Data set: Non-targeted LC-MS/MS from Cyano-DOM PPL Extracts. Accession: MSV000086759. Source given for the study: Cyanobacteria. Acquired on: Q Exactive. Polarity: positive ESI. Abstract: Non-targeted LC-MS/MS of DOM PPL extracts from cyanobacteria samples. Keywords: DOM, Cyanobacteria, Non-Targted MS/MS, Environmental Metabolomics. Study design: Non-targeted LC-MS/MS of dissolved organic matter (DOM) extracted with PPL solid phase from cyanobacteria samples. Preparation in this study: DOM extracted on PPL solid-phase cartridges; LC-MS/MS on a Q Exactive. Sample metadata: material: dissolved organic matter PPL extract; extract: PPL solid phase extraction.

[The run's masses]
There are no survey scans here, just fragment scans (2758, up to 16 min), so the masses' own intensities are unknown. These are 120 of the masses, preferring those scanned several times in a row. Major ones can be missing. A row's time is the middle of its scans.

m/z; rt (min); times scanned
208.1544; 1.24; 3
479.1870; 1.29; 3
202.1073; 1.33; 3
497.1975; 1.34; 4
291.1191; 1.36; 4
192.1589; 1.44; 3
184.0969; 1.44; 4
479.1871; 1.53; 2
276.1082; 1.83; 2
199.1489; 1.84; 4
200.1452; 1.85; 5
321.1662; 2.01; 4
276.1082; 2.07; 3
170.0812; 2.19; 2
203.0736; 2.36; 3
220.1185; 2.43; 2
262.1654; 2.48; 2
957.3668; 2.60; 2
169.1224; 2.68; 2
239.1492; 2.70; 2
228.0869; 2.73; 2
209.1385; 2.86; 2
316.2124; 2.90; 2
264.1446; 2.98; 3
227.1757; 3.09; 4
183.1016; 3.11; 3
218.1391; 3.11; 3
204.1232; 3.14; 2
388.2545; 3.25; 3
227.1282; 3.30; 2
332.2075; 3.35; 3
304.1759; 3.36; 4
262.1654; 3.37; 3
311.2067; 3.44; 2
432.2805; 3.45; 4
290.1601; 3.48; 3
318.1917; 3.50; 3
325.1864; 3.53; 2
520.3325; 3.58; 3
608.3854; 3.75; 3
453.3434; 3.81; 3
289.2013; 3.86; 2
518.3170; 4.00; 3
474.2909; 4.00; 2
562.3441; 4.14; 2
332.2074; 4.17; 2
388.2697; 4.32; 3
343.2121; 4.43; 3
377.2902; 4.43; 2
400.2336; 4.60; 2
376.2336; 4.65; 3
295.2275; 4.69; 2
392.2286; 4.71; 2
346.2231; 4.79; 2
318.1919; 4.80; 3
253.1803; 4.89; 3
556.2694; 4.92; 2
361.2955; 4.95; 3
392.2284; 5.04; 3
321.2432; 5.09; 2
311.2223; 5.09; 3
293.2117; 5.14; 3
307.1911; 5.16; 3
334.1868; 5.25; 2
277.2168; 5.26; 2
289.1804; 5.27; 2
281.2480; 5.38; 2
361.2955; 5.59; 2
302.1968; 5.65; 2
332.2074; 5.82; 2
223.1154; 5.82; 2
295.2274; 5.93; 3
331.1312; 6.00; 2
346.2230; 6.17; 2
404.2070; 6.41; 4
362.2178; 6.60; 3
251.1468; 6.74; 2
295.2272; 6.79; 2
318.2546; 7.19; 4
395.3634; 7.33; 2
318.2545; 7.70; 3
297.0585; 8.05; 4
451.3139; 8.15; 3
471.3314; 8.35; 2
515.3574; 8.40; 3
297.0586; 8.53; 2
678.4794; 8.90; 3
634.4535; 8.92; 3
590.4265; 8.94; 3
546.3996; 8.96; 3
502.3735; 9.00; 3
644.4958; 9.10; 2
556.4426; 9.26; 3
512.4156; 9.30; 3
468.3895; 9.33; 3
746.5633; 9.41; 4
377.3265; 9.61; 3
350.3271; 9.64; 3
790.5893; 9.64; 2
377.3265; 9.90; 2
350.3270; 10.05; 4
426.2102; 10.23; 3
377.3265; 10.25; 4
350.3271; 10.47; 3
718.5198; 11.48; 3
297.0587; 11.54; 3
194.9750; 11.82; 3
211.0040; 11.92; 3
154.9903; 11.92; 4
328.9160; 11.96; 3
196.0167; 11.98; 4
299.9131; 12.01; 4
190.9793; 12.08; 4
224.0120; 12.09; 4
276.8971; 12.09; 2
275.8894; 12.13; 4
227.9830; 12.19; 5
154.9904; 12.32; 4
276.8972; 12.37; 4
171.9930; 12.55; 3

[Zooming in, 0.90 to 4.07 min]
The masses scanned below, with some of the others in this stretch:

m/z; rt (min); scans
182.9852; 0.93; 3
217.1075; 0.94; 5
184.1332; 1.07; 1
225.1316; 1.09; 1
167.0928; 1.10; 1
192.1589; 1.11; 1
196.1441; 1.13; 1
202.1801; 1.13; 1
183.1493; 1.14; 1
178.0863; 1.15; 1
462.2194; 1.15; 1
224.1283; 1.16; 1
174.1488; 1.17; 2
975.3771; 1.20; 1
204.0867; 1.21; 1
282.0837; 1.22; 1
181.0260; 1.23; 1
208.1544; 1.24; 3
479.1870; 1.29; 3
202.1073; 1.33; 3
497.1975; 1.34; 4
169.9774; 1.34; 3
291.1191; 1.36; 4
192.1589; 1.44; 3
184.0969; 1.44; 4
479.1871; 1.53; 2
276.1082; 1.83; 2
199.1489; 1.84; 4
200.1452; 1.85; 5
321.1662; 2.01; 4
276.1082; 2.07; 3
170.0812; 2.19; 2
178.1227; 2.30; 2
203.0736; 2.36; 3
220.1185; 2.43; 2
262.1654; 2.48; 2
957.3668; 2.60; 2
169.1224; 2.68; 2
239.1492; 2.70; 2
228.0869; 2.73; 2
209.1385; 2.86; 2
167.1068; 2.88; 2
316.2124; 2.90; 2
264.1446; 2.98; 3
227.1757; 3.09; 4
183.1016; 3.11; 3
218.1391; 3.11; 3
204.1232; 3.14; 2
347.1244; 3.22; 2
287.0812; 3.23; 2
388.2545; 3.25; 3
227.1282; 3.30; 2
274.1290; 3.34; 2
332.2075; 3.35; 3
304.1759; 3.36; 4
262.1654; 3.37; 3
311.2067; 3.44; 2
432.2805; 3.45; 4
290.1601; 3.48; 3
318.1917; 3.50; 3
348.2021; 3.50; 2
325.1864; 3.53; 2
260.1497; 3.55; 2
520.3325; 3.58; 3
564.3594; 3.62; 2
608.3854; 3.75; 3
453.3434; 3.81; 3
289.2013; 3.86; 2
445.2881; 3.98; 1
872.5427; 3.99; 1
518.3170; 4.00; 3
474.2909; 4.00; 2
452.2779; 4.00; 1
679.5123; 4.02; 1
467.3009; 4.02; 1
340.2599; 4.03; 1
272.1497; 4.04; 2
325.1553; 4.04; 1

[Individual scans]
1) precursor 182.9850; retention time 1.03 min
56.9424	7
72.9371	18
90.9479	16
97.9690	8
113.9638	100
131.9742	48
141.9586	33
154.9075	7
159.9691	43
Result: Likely inorganic or metal-containing ion. (p = 0.80)

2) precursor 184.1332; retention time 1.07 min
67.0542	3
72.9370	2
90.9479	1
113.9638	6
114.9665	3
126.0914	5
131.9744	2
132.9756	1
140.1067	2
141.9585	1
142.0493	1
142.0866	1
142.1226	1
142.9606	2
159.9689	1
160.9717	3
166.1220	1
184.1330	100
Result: Precursor loses H2O to 166.1220, C2H2O to 142.1226, C3H6 to 142.0866. Ion C10H18NO2+, likely [M+H]+ of C10H17NO2; structure open.

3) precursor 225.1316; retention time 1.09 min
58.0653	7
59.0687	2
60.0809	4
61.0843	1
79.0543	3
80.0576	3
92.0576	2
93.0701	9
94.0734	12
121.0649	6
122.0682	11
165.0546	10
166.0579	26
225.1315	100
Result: Precursor loses C3H9N to 166.0579. Composition C12H18NO3+; not identified further. What was isolated is the M+1 isotope of that ion.

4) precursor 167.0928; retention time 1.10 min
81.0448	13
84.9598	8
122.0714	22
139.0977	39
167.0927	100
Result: Precursor loses CO to 139.0977, CH3NO to 122.0714. Tentatively 4-amino-5-formamidomethyl-2-methylpyrimidine, Cc1ncc(CNC=O)c(N)n1 (C7H10N4O, [M+H]+). (p = 0.65).
Structure candidates for C7H10N4O [M+H]+, most likely first: 4-amino-5-formamidomethyl-2-methylpyrimidine, Cc1ncc(CNC=O)c(N)n1 0.65; not listed 0.35

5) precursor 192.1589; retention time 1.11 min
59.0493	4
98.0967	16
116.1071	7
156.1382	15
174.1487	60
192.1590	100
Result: Triisopropanolamine, C9H21NO3, [M+H]+, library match (level 2). SMILES CC(O)CN(CC(C)O)CC(C)O Isomers are not excluded.

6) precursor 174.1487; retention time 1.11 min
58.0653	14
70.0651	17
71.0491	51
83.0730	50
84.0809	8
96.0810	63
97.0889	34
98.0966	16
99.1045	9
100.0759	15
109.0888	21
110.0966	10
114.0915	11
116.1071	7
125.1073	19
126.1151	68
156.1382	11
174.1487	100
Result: Elutes with scan 5, and together they fit one molecule, C9H21NO3, as [M+H]+ there and [M+H-H2O]+ here. The ion is then C9H20NO2+.
Structure candidates, most likely first: Triisopropanolamine, CC(O)CN(CC(C)O)CC(C)O as [M+H-H2O]+ 0.19; 1-(2,6-dimethylmorpholin-4-yl)propan-2-ol, CC(O)CN1CC(C)OC(C)C1 as [M+H]+ 0.06; not listed 0.75

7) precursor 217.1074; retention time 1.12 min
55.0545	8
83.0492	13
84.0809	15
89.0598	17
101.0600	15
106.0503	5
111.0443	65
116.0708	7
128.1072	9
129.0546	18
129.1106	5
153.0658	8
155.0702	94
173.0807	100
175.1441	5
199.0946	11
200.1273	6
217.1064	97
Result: Fragments with one fitting formula: 101.0600 C5H9O2+, 89.0598 C4H9O2+, 84.0809 C5H10N+, 55.0545 C4H7+. Possible markers: 89.0598 (polyethylene glycol unit). Formula: undetermined. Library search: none.

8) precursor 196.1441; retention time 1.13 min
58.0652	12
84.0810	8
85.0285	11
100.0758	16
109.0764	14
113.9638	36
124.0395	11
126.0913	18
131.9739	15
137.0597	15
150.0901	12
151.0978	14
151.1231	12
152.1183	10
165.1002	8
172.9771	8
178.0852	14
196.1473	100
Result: Precursor loses CH3NO to 151.1231. Fragments with one fitting formula: 151.1231 C9H15N2+, 109.0764 C6H9N2+, 84.0810 C5H10N+, 58.0652 C3H8N+. Possible markers: 84.0810 (lysine or pipecolate immonium). Formula: undetermined. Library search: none.

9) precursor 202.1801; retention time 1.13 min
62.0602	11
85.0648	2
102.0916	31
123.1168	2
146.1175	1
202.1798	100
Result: [M+H]+ of C11H23NO2, probably 4-Hydroxy-1-(2-hydroxyethyl)-2,2,6,6-tetramethylpiperidine, CC1(C)CC(O)CC(C)(C)N1CCO. (p = 0.78). Likely class: Piperidines.
Structure candidates for C11H23NO2 [M+H]+, most likely first: 4-Hydroxy-1-(2-hydroxyethyl)-2,2,6,6-tetramethylpiperidine, CC1(C)CC(O)CC(C)(C)N1CCO 0.78; 1-(2-hydroxyethyl)-2,2,5,6-tetramethylpiperidin-4-ol, CC1C(O)CC(C)(C)N(CCO)C1C 0.04; 1-(2-hydroxyethyl)-2,2,5,5-tetramethylpiperidin-4-ol, CC1(C)CN(CCO)C(C)(C)CC1O 0.04; not listed 0.14

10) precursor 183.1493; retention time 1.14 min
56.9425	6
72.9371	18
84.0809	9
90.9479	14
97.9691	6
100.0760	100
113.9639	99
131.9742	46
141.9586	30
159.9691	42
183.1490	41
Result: Likely inorganic or metal-containing ion. This scan alone may not settle the call. (p = 0.69)

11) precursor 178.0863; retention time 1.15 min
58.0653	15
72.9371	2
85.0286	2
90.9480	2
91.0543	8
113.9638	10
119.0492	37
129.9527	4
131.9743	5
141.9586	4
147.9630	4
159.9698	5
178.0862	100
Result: Ion formula probably C10H12NO2+. This scan alone may not settle the call. (p = 0.88)

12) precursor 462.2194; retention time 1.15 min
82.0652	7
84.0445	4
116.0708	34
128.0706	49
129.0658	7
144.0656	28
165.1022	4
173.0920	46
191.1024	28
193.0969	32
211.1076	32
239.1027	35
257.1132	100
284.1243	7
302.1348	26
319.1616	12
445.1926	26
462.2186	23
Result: Precursor loses NH3 to 445.1926. Ion formula probably C18H32N5O9+. (p = 0.56).
Structure candidates for C18H31N5O9 [M+H]+, most likely first: CC(O)C(=O)NC(C)C(=O)NC(CCC(=O)NC(CCCC(N)C(=O)O)C(=O)O)C(N)=O (in silico) 0.11; not listed 0.89

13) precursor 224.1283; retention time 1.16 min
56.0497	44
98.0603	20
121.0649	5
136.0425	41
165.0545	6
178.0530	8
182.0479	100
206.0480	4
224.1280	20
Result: Composition C12H18NO3+; not identified further. This scan alone may not settle the call. Much of the strong signal is not assigned to this ion.

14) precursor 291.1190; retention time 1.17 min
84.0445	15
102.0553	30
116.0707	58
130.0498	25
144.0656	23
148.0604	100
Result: [M+H]+ of C11H18N2O7; a weak lead is CC(O)C(=O)NC(C)C(=O)NC(CCC(=O)O)C(=O)O or something close to it. (p = 0.69) Likely class: Carboxylic acids and derivatives.

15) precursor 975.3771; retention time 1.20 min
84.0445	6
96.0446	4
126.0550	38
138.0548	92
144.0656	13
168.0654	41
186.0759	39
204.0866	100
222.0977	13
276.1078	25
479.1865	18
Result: [M+H]+ of C38H62N4O25; a weak lead is CC(=O)NC1C(O)OC(CO)C(OC2OC(CO)C(OC3OC(CO)C(OC4OC(CO)C(O)C(OC(C)C(=O)O)C4NC(C)=O)C(O)C3NC(C)=O)C(OC(C)C(=O)O)C2NC(C)=O)C1O or something close to it. (p = 0.51). Likely class: Organooxygen compounds.
Structure candidates for C38H62N4O25 [M+H]+, most likely first: CC(=O)NC1C(O)OC(CO)C(OC2OC(CO)C(OC3OC(CO)C(OC4OC(CO)C(O)C(OC(C)C(=O)O)C4NC(C)=O)C(O)C3NC(C)=O)C(OC(C)C(=O)O)C2NC(C)=O)C1O 0.16; opyranose, CC(=O)NC1C(OC2C(CO)OC(OC3C(CO)OC(OC4C(CO)OC(O)C(NC(C)=O)C4OC(C)C(=O)O)C(NC(C)=O)C3O)C(NC(C)=O)C2OC(C)C(=O)O)OC(CO)C(O)C1O 0.16; CC(=O)NC1C(O)OC(CO)C(OC2OC(CO)C(OC3OC(CO)C(OC4OC(CO)C(O)C(OC(=O)C(C)O)C4NC(C)=O)C(O)C3NC(C)=O)C(OC(=O)C(C)O)C2NC(C)=O)C1O 0.09; not listed 0.59

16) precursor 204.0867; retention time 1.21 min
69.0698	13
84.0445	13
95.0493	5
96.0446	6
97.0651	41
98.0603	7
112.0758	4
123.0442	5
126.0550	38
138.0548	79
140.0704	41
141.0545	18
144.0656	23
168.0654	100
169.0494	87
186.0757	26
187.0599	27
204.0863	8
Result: Precursor loses NH3 to 187.0599, H2O + NH3 to 169.0494, 2 H2O to 168.0654, CH2O2 + H2O to 140.0704. Ion C8H14NO5+, likely [M+H]+ of C8H13NO5; structure open. (p = 0.88)

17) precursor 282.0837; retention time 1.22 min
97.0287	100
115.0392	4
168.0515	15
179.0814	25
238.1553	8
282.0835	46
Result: Ion C10H12N5O5+, likely [M+H]+ of C10H11N5O5; structure open. (p = 0.87).
Structure candidates, most likely first: Nc1nc2c(nc3n2C2OC(CO3)C(O)C2O)c(=O)[nH]1 as [M+H]+ 0.17; 8-hydroxyguanosine, Nc1nc2c([nH]c(=O)n2C2OC(CO)C(O)C2O)c(=O)[nH]1 as [M+H-H2O]+ 0.14; not listed 0.69

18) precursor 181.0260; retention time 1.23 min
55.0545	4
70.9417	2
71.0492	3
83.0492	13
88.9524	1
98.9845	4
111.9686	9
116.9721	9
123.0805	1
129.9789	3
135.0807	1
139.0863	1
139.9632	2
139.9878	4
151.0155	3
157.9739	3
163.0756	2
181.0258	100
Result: Likely inorganic or metal-containing ion. This scan alone may not settle the call. (p = 0.78)

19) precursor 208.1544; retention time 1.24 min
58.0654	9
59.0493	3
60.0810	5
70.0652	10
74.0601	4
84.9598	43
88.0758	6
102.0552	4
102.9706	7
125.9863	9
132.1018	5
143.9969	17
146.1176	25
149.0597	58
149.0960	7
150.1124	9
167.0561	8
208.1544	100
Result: Composition C9H22NO4+; not identified further. This scan alone may not settle the call.

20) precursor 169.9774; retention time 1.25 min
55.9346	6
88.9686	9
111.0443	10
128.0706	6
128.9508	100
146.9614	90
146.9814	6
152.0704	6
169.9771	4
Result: Likely inorganic or metal-containing ion. (p = 0.80)

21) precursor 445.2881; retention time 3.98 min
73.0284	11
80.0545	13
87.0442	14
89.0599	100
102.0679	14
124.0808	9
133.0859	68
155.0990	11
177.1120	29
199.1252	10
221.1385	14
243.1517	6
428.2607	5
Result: Fragments with one fitting formula: 89.0599 C4H9O2+, 87.0442 C4H7O2+, 73.0284 C3H5O2+. Possible markers: 89.0599 (polyethylene glycol unit). Formula: undetermined. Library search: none.

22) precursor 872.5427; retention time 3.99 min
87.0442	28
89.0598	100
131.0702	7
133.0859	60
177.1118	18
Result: [M+NH4]+ of C38H78O20, probably OCCOCCOCCOCCOCCOCCOCCOCCOCCOCCOCCOCCOCCOCCOCCOCCOCCOCCOCCO. (p = 0.73). Likely class: Organooxygen compounds.
Structure candidates for C38H78O20 [M+NH4]+, most likely first: OCCOCCOCCOCCOCCOCCOCCOCCOCCOCCOCCOCCOCCOCCOCCOCCOCCOCCOCCO 0.73; not listed 0.27

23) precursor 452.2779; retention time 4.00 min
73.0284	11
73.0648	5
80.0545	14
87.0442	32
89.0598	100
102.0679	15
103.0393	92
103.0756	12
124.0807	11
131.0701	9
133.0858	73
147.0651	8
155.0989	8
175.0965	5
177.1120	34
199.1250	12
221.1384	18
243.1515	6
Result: Fragments with one fitting formula: 103.0393 C4H7O3+, 89.0598 C4H9O2+, 87.0442 C4H7O2+, 73.0284 C3H5O2+. Possible markers: 89.0598 (polyethylene glycol unit). Tentative formulas, best first: C21H43NO7P+, score 0.57. Top candidate: [M+H]+ of C21H42NO7P. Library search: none.

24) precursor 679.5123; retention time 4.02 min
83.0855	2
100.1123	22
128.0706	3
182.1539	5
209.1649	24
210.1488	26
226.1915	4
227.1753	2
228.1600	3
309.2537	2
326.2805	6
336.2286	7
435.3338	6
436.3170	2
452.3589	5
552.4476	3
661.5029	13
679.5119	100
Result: Precursor loses H2O to 661.5029. [M+H]+ of C36H66N6O6; a weak lead is O=C1CCCCC(=O)NCCCCCCNC(=O)CCCCC(=O)NCCCCCCNC(=O)CCCCC(=O)NCCCCCCN1 or something close to it. (p = 0.51). Likely class: Lactams.
Structure candidates for C36H66N6O6 [M+H]+, most likely first: O=C1CCCCC(=O)NCCCCCCNC(=O)CCCCC(=O)NCCCCCCNC(=O)CCCCC(=O)NCCCCCCN1 0.35; not listed 0.65

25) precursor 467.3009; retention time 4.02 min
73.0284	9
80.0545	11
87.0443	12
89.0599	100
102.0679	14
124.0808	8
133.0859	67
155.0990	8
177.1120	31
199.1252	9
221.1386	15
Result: Fragments with one fitting formula: 89.0599 C4H9O2+, 87.0443 C4H7O2+, 73.0284 C3H5O2+. Possible markers: 89.0599 (polyethylene glycol unit). Formula: undetermined. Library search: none.

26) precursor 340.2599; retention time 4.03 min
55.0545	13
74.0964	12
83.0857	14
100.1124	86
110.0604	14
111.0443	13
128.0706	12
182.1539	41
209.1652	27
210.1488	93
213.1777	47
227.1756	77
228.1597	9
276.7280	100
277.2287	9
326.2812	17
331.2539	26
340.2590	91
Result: Fragments with one fitting formula: 110.0604 C6H8NO+, 100.1124 C6H14N+, 83.0857 C6H11+, 74.0964 C4H12N+, 55.0545 C4H7+. Formula: undetermined. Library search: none.

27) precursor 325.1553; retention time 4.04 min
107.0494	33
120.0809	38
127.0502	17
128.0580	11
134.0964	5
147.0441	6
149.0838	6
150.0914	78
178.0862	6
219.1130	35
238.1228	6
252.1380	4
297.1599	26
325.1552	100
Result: Precursor loses CO to 297.1599. [M+H]+ of C19H20N2O3; a weak lead is Cyclo(Phenylalanyl-N-methyltyrosyl), CN1C(=O)C(Cc2ccccc2)NC(=O)C1Cc1ccc(O)cc1 or something close to it. (p = 0.69) Likely class: Carboxylic acids and derivatives.

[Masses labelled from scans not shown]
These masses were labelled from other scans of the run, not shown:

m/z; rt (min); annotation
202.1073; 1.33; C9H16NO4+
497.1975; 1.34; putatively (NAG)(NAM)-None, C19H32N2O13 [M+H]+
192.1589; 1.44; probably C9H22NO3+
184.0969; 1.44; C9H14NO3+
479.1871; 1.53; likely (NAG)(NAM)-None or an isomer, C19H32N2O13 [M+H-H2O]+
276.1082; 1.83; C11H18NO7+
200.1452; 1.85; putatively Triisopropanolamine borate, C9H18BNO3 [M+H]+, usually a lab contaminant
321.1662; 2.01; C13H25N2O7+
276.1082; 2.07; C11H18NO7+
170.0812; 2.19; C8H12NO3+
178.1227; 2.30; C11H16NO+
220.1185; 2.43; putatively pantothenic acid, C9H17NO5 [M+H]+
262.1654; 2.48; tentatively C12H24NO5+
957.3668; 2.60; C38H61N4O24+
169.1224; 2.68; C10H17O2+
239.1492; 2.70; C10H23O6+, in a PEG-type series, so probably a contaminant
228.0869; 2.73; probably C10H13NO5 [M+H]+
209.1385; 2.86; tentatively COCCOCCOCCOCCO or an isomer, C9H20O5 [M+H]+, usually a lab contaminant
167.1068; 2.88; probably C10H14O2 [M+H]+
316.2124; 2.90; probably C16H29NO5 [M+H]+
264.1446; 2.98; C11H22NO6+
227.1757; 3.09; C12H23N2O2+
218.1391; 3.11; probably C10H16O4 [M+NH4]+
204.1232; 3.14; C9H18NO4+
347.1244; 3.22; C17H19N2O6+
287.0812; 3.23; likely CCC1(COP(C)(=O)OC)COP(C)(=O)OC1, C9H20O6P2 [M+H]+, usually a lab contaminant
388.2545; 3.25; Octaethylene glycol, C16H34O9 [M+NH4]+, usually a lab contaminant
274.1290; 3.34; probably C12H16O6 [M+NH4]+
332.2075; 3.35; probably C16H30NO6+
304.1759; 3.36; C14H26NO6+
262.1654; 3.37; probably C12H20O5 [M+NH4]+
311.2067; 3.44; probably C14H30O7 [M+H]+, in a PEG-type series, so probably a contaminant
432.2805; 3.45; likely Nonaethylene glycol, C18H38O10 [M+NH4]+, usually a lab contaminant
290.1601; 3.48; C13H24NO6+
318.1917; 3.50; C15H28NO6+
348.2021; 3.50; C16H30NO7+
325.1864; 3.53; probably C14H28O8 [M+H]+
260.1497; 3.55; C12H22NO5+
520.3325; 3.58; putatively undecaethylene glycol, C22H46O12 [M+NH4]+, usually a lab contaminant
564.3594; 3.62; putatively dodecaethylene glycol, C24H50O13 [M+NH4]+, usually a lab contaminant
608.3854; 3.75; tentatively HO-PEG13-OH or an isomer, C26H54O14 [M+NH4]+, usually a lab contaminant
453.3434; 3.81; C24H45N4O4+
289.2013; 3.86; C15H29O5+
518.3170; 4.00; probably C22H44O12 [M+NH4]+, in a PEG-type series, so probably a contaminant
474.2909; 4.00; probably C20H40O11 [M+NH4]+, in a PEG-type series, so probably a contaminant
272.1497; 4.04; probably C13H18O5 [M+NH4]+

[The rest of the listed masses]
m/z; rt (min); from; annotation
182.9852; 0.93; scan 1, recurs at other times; probably an inorganic or metal-containing ion (perhaps background, or a peak's tail)
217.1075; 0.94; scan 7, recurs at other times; unlabelled (perhaps background, or a peak's tail)
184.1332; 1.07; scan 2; probably C10H17NO2 [M+H]+
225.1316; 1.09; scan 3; perhaps an isotope peak of C12H18NO3+
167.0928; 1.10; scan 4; tentatively 4-amino-5-formamidomethyl-2-methylpyrimidine, C7H10N4O [M+H]+
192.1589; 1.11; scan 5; putatively Triisopropanolamine, C9H21NO3 [M+H]+, usually a lab contaminant
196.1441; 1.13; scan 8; unlabelled
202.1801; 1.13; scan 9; likely 4-Hydroxy-1-(2-hydroxyethyl)-2,2,6,6-tetramethylpiperidine, C11H23NO2 [M+H]+, usually a lab contaminant
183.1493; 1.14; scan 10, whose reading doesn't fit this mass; unlabelled
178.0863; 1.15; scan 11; tentatively C10H12NO2+
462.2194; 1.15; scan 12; tentatively C18H32N5O9+
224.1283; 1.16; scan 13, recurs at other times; probably C12H18NO3+ (the spectrum may be mixed) (perhaps background, or a peak's tail)
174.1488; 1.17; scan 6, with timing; probably [M+H-H2O]+ of the molecule that gives 192.1589 (putatively Triisopropanolamine), usually a lab contaminant
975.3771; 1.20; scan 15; tentatively CC(=O)NC1C(O)OC(CO)C(OC2OC(CO)C(OC3OC(CO)C(OC4OC(CO)C(O)C(OC(C)C(=O)O)C4NC(C)=O)C(O)C3NC(C)=O)C(OC(C)C(=O)O)C2NC(C)=O)C1O or an isomer, C38H62N4O25 [M+H]+
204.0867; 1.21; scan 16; probably C8H13NO5 [M+H]+
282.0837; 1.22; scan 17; probably C10H11N5O5 [M+H]+
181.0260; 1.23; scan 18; probably an inorganic or metal-containing ion
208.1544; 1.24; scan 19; probably C9H22NO4+
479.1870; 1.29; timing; probably [M+H-H2O]+ of the molecule that gives 497.1975 (putatively (NAG)(NAM)-None)
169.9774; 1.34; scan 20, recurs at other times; probably an inorganic or metal-containing ion (perhaps background, or a peak's tail)
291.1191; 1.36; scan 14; tentatively CC(O)C(=O)NC(C)C(=O)NC(CCC(=O)O)C(=O)O or an isomer, C11H18N2O7 [M+H]+
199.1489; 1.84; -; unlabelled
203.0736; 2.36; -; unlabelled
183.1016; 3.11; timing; probably [M+H-H2O]+ of the molecule that gives 218.1391 (C10H16O4)
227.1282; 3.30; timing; probably [M+H-H2O]+ of the molecule that gives 262.1654 (C12H20O5)
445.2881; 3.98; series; probably a PEG-type polymer or detergent, one of a series with steps of C2H4O
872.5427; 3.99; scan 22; likely OCCOCCOCCOCCOCCOCCOCCOCCOCCOCCOCCOCCOCCOCCOCCOCCOCCOCCOCCO, C38H78O20 [M+NH4]+, usually a lab contaminant
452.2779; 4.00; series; probably a PEG-type polymer or detergent, one of a series with steps of C2H4O
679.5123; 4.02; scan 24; tentatively O=C1CCCCC(=O)NCCCCCCNC(=O)CCCCC(=O)NCCCCCCNC(=O)CCCCC(=O)NCCCCCCN1 or an isomer, C36H66N6O6 [M+H]+, usually a lab contaminant
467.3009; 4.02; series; probably a PEG-type polymer or detergent, one of a series with steps of C2H4O
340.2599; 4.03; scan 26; unlabelled
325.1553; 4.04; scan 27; tentatively Cyclo(Phenylalanyl-N-methyltyrosyl) or an isomer, C19H20N2O3 [M+H]+

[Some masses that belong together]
- At 1.11 min, 2 masses probably come from one molecule, putatively Triisopropanolamine (C9H21NO3), usually a lab contaminant: 192.1589 [M+H]+ and 174.1488 [M+H-H2O]+.
- At 1.34 min, 2 masses probably come from one molecule, putatively (NAG)(NAM)-None (C19H32N2O13): 497.1975 [M+H]+ and 479.1870 [M+H-H2O]+.
- At 3.11 min, 2 masses probably come from one molecule, C10H16O4: 218.1391 [M+NH4]+ and 183.1016 [M+H-H2O]+.
- At 3.37 min, 2 masses probably come from one molecule, C12H20O5: 262.1654 [M+NH4]+ and 227.1282 [M+H-H2O]+.